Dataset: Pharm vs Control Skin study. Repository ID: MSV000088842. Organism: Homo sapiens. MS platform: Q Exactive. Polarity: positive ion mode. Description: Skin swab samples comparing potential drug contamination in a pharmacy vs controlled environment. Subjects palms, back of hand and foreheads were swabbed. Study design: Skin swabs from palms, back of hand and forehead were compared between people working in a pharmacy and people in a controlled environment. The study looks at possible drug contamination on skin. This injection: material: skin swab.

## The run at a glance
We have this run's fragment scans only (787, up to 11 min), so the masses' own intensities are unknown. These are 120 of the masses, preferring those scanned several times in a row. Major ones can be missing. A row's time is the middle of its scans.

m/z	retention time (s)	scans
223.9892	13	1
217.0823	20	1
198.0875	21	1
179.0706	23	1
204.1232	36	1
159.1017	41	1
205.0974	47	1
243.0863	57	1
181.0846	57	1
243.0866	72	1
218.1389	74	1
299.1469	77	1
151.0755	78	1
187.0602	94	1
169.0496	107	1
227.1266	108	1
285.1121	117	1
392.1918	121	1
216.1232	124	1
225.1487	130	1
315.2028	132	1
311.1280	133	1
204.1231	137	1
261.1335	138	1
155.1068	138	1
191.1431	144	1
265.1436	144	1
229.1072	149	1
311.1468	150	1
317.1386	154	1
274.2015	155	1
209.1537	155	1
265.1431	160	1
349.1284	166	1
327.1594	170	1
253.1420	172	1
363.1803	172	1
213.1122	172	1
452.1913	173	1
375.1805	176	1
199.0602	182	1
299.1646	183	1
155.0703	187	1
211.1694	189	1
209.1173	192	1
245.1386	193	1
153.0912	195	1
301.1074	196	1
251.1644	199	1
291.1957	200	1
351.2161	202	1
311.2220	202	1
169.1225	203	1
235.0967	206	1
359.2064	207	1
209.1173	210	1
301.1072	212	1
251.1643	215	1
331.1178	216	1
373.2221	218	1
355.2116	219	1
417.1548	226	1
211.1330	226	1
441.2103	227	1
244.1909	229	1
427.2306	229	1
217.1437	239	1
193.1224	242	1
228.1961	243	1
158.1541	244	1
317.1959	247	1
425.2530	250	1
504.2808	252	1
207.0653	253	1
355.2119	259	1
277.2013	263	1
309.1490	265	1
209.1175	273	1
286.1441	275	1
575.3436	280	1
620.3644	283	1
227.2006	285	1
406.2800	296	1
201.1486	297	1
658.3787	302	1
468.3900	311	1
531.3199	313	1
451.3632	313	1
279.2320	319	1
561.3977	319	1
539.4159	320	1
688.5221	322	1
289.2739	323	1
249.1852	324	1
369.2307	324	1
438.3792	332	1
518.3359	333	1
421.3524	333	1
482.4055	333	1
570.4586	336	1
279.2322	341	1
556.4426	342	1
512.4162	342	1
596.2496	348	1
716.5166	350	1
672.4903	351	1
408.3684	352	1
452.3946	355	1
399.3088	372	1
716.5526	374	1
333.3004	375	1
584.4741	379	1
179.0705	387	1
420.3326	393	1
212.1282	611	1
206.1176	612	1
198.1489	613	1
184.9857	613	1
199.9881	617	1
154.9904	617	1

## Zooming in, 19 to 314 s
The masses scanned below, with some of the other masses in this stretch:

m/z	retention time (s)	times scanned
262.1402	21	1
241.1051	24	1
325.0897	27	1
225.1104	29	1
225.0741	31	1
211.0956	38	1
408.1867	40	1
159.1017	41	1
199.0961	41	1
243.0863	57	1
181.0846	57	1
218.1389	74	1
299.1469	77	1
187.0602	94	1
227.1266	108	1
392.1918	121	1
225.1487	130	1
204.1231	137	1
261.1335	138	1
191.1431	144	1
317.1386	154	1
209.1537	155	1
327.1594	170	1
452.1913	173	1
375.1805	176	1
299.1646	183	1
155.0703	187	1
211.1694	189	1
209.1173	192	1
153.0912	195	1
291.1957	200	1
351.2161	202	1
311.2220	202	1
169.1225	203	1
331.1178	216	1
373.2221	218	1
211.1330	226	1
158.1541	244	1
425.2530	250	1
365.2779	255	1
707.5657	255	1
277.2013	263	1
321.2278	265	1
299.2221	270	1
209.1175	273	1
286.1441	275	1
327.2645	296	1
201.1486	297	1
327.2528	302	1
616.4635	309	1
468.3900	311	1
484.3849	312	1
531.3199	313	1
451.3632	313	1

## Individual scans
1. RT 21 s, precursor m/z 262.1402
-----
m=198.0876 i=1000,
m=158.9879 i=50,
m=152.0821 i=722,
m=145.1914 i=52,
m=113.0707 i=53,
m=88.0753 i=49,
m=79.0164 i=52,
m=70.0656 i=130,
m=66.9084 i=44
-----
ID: Ion formula probably C10H20N3O5+. Another ion of the same compound would help confirm this.
Peak formulas, by exact mass: m/z 198.0876 C8H12N3O3+ | m/z 152.0821 C7H10N3O+ | m/z 113.0707 C5H9N2O+ loss of C5H11NO4 | m/z 88.0753 C4H10NO+ loss of C6H10N2O4 | m/z 70.0656 C4H8N+ loss of C6H12N2O5

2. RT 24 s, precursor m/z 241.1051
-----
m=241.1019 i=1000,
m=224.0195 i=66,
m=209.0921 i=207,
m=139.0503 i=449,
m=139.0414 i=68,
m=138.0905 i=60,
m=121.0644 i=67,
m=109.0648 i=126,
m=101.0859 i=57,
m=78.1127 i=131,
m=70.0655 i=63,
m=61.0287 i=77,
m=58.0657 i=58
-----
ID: Fragments with one fitting formula: 109.0648 C7H9O+, 70.0655 C4H8N+, 61.0287 C2H5O2+, 58.0657 C3H8N+. Formula: undetermined. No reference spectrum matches.

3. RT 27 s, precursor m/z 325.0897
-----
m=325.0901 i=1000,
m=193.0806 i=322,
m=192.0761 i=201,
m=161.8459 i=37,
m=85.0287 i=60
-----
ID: The ion is C13H18NaO8+. Another ion of the same compound would help confirm this.

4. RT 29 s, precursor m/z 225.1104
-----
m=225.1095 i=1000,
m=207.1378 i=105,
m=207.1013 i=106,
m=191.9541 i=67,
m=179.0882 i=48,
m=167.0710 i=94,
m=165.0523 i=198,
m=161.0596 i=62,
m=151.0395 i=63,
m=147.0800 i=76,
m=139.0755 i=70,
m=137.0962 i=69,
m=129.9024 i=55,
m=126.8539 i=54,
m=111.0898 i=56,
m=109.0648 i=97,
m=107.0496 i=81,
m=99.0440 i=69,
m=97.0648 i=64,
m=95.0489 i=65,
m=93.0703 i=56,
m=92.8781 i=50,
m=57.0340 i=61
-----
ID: Ion formula probably C10H18NaO4+. A better scan would help confirm this.
Peak formulas, by exact mass: m/z 225.1095 precursor | m/z 165.0523 C7H10NaO3+ loss of C3H8O | m/z 147.0800 C10H11O+ | m/z 139.0755 C8H11O2+ | m/z 137.0962 C9H13O+ | m/z 109.0648 C7H9O+ | m/z 107.0496 C7H7O+ | m/z 99.0440 C5H7O2+ loss of C5H11NaO2 | m/z 97.0648 C6H9O+ loss of C4H9NaO3 | m/z 95.0489 C6H7O+ | m/z 93.0703 C7H9+ | m/z 57.0340 C3H5O+ loss of C7H13NaO3

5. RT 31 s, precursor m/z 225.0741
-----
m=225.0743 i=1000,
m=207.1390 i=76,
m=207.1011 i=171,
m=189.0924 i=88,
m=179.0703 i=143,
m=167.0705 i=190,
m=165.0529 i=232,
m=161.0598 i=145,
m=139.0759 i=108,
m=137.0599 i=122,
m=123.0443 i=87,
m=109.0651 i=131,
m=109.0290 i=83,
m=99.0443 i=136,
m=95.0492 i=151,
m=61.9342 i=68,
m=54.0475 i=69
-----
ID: Ion formula probably C9H14NaO5+. Another ion of the same compound would help confirm this.
Peak formulas, by exact mass: m/z 225.0743 precursor | m/z 167.0705 C9H11O3+ | m/z 165.0529 C7H10NaO3+ loss of C2H4O2 | m/z 139.0759 C8H11O2+ loss of CH3NaO3 | m/z 137.0599 C8H9O2+ | m/z 123.0443 C7H7O2+ | m/z 109.0651 C7H9O+ loss of C2H5NaO4 | m/z 109.0290 C6H5O2+ | m/z 99.0443 C5H7O2+ loss of C4H7NaO3 | m/z 95.0492 C6H7O+ loss of C3H7NaO4

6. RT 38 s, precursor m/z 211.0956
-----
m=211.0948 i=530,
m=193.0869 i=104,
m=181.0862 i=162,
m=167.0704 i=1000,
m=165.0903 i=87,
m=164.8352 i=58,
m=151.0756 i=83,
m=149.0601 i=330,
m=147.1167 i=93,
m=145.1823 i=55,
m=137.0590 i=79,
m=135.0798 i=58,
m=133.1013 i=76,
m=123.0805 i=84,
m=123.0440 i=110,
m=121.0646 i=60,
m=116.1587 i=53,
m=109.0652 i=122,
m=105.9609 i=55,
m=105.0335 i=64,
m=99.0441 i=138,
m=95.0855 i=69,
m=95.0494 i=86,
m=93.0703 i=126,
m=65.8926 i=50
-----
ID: Losses from the precursor: CH2O to 181.0862. Fragments with one fitting formula: 167.0704 C9H11O3+, 151.0756 C9H11O2+, 133.1013 C10H13+, 123.0805 C8H11O+, 123.0440 C7H7O2+, 121.0646 C8H9O+, 109.0652 C7H9O+, 99.0441 C5H7O2+, 95.0855 C7H11+, 95.0494 C6H7O+, 93.0703 C7H9+. Formula: undetermined. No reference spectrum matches.

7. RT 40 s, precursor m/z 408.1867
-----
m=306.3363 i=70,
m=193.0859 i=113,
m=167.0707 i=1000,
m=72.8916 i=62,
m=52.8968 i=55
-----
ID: Ion formula probably C17H30NO10+.
Peak formulas, by exact mass: m/z 193.0859 C11H13O3+ | m/z 167.0707 C9H11O3+

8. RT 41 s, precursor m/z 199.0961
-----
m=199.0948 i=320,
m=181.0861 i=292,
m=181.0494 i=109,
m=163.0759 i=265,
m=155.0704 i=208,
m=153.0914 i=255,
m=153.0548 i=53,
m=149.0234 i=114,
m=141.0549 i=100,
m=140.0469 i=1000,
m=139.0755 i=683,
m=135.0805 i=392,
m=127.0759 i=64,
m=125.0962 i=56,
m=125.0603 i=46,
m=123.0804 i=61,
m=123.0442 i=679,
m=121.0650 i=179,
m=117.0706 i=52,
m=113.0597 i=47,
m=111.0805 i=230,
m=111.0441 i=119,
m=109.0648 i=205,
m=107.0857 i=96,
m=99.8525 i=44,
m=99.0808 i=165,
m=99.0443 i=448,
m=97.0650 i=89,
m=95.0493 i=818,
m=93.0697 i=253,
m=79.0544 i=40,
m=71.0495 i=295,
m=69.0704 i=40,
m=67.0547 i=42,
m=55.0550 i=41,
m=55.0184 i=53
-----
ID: Ion C10H15O4+, likely [M+H]+ of C10H14O4; structure open. A better scan would help confirm this.
Peak formulas, by exact mass: m/z 199.0948 precursor | m/z 181.0861 C10H13O3+ loss of H2O | m/z 163.0759 C10H11O2+ loss of 2 H2O | m/z 155.0704 C8H11O3+ loss of C2H4O | m/z 153.0914 C9H13O2+ loss of CH2O2 | m/z 153.0548 C8H9O3+ loss of C2H6O | m/z 141.0549 C7H9O3+ loss of C3H6O | m/z 140.0469 C7H8O3+• | m/z 139.0755 C8H11O2+ loss of C2H4O2 | m/z 135.0805 C9H11O+ loss of CH2O2 + H2O | m/z 127.0759 C7H11O2+ loss of C3H4O2 | m/z 125.0962 C8H13O+ loss of C2H2O3 | m/z 125.0603 C7H9O2+ loss of C3H6O2 | m/z 123.0804 C8H11O+ loss of C2H4O3 | m/z 123.0442 C7H7O2+ loss of C3H8O2 | m/z 121.0650 C8H9O+ loss of C2H6O3 | m/z 117.0706 C9H9+ | m/z 113.0597 C6H9O2+ loss of C4H6O2 | m/z 111.0805 C7H11O+ loss of C3H4O3 | m/z 111.0441 C6H7O2+ loss of C4H8O2 | m/z 109.0648 C7H9O+ loss of C3H6O3 | m/z 107.0857 C8H11+ loss of C2H4O4 | m/z 99.0808 C6H11O+ loss of C4H4O3 | m/z 99.0443 C5H7O2+ loss of C5H8O2 | m/z 97.0650 C6H9O+ loss of C4H6O3 | m/z 95.0493 C6H7O+ loss of C4H8O3 | m/z 93.0697 C7H9+ loss of C3H6O4 | m/z 71.0495 C4H7O+ loss of C6H8O3 | m/z 69.0704 C5H9+ loss of C5H6O4 | m/z 67.0547 C5H7+ loss of C5H8O4 | m/z 55.0550 C4H7+ loss of C6H8O4 | m/z 55.0184 C3H3O+ loss of C7H12O3

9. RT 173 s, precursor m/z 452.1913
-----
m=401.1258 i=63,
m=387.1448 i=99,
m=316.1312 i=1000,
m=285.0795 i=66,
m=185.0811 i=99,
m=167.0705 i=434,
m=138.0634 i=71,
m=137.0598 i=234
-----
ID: Ion formula probably C22H30NO9+. Another ion of the same compound would help confirm this.
Peak formulas, by exact mass: m/z 387.1448 C21H23O7+ | m/z 316.1312 C18H20O5+• | m/z 185.0811 C9H13O4+ | m/z 167.0705 C9H11O3+ | m/z 137.0598 C8H9O2+

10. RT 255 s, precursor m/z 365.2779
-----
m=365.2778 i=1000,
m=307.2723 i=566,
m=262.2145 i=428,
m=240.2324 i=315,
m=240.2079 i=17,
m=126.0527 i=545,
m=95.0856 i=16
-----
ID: Lauramidopropyl betaine, CCCCCCCCCCCC(=O)NCCC[N+](C)(C)CC(=O)[O-] or a close isomer (C19H38N2O3, [M+Na]+). Likely class: Carboxylic acids and derivatives.
Peak formulas, by exact mass: m/z 365.2778 precursor | m/z 307.2723 C17H36N2NaO+ loss of C2H2O2 | m/z 262.2145 C15H29NNaO+ loss of C4H9NO2 | m/z 240.2324 C15H30NO+ loss of C4H8NNaO2 | m/z 126.0527 C4H9NNaO2+

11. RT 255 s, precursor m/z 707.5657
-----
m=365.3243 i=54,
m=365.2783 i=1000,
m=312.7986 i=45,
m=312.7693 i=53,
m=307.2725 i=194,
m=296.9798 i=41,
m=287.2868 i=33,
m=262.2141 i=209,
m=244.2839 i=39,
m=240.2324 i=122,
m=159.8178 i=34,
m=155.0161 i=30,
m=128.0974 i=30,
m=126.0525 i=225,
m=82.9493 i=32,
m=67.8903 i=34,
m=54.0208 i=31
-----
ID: Comes out with scan 10, and together they fit one molecule, C19H38N2O3, as [M+Na]+ there and [2M+Na]+ here. That would make the ion C38H76N4NaO6+.
Peak formulas, by exact mass: m/z 365.2783 C19H38N2NaO3+ | m/z 307.2725 C17H36N2NaO+ | m/z 262.2141 C15H29NNaO+ | m/z 240.2324 C15H30NO+ | m/z 126.0525 C4H9NNaO2+

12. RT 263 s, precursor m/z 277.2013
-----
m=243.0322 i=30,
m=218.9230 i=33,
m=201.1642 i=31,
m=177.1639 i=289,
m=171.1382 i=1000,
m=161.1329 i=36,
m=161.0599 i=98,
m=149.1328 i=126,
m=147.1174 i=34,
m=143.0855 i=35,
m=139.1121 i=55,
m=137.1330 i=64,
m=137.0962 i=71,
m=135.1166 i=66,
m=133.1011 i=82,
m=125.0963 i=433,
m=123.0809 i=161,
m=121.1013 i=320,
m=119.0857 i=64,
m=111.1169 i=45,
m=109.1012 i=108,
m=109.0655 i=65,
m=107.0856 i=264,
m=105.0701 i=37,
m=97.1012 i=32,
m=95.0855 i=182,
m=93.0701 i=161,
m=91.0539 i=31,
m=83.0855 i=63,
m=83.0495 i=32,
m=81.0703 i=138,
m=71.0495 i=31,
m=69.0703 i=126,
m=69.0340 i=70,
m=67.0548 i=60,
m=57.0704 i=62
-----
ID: Ion C14H29O5+, likely [M+H]+ of C14H28O5; structure open. Likely class: Fatty Acyls.
Peak formulas, by exact mass: m/z 177.1639 C13H21+ | m/z 171.1382 C10H19O2+ loss of C4H10O3 | m/z 149.1328 C11H17+ | m/z 139.1121 C9H15O+ | m/z 137.1330 C10H17+ | m/z 137.0962 C9H13O+ | m/z 135.1166 C10H15+ | m/z 133.1011 C10H13+ | m/z 125.0963 C8H13O+ | m/z 123.0809 C8H11O+ | m/z 121.1013 C9H13+ | m/z 119.0857 C9H11+ | m/z 111.1169 C8H15+ loss of C6H14O5 | m/z 109.1012 C8H13+ | m/z 109.0655 C7H9O+ | m/z 107.0856 C8H11+ | m/z 95.0855 C7H11+ | m/z 93.0701 C7H9+ | m/z 83.0855 C6H11+ loss of C8H18O5 | m/z 81.0703 C6H9+ | m/z 69.0703 C5H9+ | m/z 69.0340 C4H5O+ | m/z 67.0548 C5H7+ | m/z 57.0704 C4H9+

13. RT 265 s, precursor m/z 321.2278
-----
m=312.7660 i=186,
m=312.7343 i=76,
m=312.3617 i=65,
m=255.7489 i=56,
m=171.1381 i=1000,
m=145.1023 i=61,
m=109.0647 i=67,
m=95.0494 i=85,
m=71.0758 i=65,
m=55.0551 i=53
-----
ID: Ion formula probably C16H33O6+.
Structure candidates for C16H32O6 [M+H]+, most likely first: 2-[2-[2-(2-hydroxyethoxy)ethoxy]ethoxy]ethyl octanoate, CCCCCCCC(=O)OCCOCCOCCOCCO 14% | CCCCC(CC)C(=O)OCCOCCOCCOCCO 5% | not listed 81%
Peak formulas, by exact mass: m/z 171.1381 C10H19O2+ loss of C6H14O4 | m/z 145.1023 C11H13+ | m/z 109.0647 C7H9O+ | m/z 95.0494 C6H7O+ | m/z 55.0551 C4H7+

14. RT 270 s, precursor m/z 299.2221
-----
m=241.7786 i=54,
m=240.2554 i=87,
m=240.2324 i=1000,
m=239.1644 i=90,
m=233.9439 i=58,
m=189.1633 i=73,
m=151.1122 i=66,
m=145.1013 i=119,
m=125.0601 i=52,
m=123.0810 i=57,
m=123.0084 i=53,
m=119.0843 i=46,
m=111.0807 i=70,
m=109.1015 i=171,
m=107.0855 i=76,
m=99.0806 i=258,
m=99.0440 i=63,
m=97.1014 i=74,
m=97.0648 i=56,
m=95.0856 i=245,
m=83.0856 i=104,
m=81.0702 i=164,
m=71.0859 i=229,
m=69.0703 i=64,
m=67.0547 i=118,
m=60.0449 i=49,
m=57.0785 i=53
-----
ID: The ion is C17H31O4+. A better scan would help confirm this.
Peak formulas, by exact mass: m/z 239.1644 C14H23O3+ loss of C3H8O | m/z 189.1633 C14H21+ | m/z 151.1122 C10H15O+ loss of C7H16O3 | m/z 145.1013 C11H13+ | m/z 125.0601 C7H9O2+ loss of C10H22O2 | m/z 123.0810 C8H11O+ loss of C9H20O3 | m/z 111.0807 C7H11O+ loss of C10H20O3 | m/z 109.1015 C8H13+ loss of C9H18O4 | m/z 107.0855 C8H11+ loss of C9H20O4 | m/z 99.0806 C6H11O+ | m/z 99.0440 C5H7O2+ | m/z 97.1014 C7H13+ | m/z 97.0648 C6H9O+ | m/z 95.0856 C7H11+ | m/z 83.0856 C6H11+ | m/z 81.0702 C6H9+ | m/z 71.0859 C5H11+ | m/z 69.0703 C5H9+ | m/z 67.0547 C5H7+

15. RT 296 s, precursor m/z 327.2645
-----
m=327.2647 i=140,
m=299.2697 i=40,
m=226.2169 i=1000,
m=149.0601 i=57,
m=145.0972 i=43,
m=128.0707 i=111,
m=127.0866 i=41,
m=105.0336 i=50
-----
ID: Ion C18H35N2O3+, likely [M+H]+ of C18H34N2O3; structure open.
Peak formulas, by exact mass: m/z 327.2647 precursor | m/z 299.2697 C17H35N2O2+ loss of CO | m/z 226.2169 C14H28NO+ loss of C4H7NO2 | m/z 149.0601 C9H9O2+ | m/z 145.0972 C6H13N2O2+ loss of C12H22O | m/z 128.0707 C6H10NO2+ loss of C12H25NO | m/z 127.0866 C6H11N2O+ | m/z 105.0336 C7H5O+

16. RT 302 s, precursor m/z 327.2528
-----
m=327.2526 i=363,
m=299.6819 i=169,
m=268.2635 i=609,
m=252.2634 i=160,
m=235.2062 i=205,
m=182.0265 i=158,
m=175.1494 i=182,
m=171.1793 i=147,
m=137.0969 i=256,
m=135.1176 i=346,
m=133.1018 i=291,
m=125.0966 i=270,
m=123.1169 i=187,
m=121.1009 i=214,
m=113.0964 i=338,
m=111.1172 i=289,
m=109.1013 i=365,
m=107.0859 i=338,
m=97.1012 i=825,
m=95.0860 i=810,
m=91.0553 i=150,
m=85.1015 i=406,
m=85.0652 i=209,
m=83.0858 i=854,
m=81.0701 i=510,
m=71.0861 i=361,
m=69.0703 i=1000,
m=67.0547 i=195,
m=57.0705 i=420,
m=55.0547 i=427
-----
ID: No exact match. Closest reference: MG 16:1 ([M+H-H2O]+ 311.2581), shifted by +15.9949 (+O). That gives C19H35O4+. The formula is firmer than the structure.
Peak formulas, by exact mass: m/z 327.2526 precursor | m/z 235.2062 C16H27O+ loss of C3H8O3 | m/z 137.0969 C9H13O+ loss of C10H22O3 | m/z 135.1176 C10H15+ loss of C9H20O4 | m/z 125.0966 C8H13O+ | m/z 123.1169 C9H15+ | m/z 121.1009 C9H13+ | m/z 113.0964 C7H13O+ | m/z 111.1172 C8H15+ | m/z 109.1013 C8H13+ | m/z 107.0859 C8H11+ | m/z 97.1012 C7H13+ | m/z 95.0860 C7H11+ | m/z 85.1015 C6H13+ | m/z 85.0652 C5H9O+ | m/z 83.0858 C6H11+ | m/z 81.0701 C6H9+ | m/z 71.0861 C5H11+ | m/z 69.0703 C5H9+ | m/z 67.0547 C5H7+ | m/z 57.0705 C4H9+ | m/z 55.0547 C4H7+

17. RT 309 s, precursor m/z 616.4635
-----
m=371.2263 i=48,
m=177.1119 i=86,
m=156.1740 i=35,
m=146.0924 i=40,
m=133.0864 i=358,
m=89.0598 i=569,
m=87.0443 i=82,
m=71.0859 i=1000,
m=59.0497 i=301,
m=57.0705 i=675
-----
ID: Ion C30H66NO11+, likely [M+NH4]+ of C30H62O11; structure open. Likely class: Organooxygen compounds.
Structure candidates for C30H62O11 [M+NH4]+, most likely first: CCCCCCCCOCC(C)OCC(C)OCCOCCOCCOCCOCCOCCOCCOCCO (in silico) 15% | not listed 85%
Peak formulas, by exact mass: m/z 177.1119 C8H17O4+ | m/z 133.0864 C6H13O3+ | m/z 89.0598 C4H9O2+ | m/z 87.0443 C4H7O2+ | m/z 71.0859 C5H11+ | m/z 59.0497 C3H7O+ | m/z 57.0705 C4H9+

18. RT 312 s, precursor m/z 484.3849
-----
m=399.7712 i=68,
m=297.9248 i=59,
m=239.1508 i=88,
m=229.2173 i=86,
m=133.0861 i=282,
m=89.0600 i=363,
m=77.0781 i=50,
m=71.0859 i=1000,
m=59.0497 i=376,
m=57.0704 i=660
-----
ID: Ion C24H54NO8+, likely [M+NH4]+ of C24H50O8; structure open.
Structure candidates for C24H50O8 [M+NH4]+, most likely first: CCCCCCCCOCC(C)OCC(C)OCCOCCOCCOCCOCCO (in silico) 13% | CCCCC(CC)COCC(C)OCC(C)OCCOCCOCCOCCOCCO (in silico) 3% | not listed 84%
Peak formulas, by exact mass: m/z 229.2173 C14H29O2+ | m/z 133.0861 C6H13O3+ | m/z 89.0600 C4H9O2+ | m/z 71.0859 C5H11+ | m/z 59.0497 C3H7O+ | m/z 57.0704 C4H9+

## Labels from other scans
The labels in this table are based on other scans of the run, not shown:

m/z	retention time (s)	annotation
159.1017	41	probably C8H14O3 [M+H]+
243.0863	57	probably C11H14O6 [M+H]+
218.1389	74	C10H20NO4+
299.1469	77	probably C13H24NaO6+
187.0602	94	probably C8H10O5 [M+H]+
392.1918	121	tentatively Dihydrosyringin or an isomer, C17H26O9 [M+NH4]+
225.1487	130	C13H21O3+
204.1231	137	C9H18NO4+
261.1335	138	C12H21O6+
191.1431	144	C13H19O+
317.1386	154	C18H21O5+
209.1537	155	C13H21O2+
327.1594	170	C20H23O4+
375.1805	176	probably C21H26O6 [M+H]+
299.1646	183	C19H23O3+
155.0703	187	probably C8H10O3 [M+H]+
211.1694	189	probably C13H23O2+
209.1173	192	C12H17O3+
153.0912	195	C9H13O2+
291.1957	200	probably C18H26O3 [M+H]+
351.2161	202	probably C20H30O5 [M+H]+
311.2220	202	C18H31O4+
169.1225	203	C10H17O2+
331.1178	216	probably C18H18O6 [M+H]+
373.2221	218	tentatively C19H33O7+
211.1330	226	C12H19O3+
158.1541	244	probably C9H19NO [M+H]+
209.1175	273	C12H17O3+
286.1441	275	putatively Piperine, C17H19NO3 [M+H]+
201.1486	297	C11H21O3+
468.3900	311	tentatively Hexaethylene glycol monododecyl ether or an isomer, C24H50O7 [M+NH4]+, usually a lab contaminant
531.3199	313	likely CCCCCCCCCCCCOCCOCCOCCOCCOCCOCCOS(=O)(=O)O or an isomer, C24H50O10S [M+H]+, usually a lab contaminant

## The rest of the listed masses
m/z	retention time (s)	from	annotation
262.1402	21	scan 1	tentatively C10H20N3O5+
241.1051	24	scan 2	unknown
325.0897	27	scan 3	probably C13H18NaO8+
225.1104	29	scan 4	tentatively C10H18NaO4+
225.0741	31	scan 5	tentatively C9H14NaO5+
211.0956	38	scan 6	unknown
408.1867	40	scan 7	tentatively C17H30NO10+
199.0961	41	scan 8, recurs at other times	probably C10H14O4 [M+H]+ (perhaps background, or a peak's tail)
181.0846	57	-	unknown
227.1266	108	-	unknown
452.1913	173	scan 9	tentatively C22H30NO9+
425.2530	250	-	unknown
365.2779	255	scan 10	Lauramidopropyl betaine or an isomer, C19H38N2O3 [M+Na]+, usually a lab contaminant
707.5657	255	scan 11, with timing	probably [2M+Na]+ of the molecule that gives 365.2779 (Lauramidopropyl betaine or an isomer), usually a lab contaminant
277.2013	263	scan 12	probably C14H28O5 [M+H]+
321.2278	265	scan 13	tentatively C16H33O6+
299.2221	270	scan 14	probably C17H31O4+
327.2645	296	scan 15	probably C18H34N2O3 [M+H]+
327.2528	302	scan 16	C19H35O4+
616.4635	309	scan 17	probably C30H62O11 [M+NH4]+
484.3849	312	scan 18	probably C24H50O8 [M+NH4]+
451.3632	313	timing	probably [M+H]+ of the molecule that gives 468.3900 (tentatively Hexaethylene glycol monododecyl ether or an isomer), usually a lab contaminant

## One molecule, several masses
- At 255 s, 2 masses probably come from one molecule, Lauramidopropyl betaine or an isomer (C19H38N2O3), usually a lab contaminant: 365.2779 [M+Na]+ and 707.5657 [2M+Na]+.
- At 311 s, 2 masses probably come from one molecule, tentatively Hexaethylene glycol monododecyl ether or an isomer (C24H50O7), usually a lab contaminant: 468.3900 [M+NH4]+ and 451.3632 [M+H]+.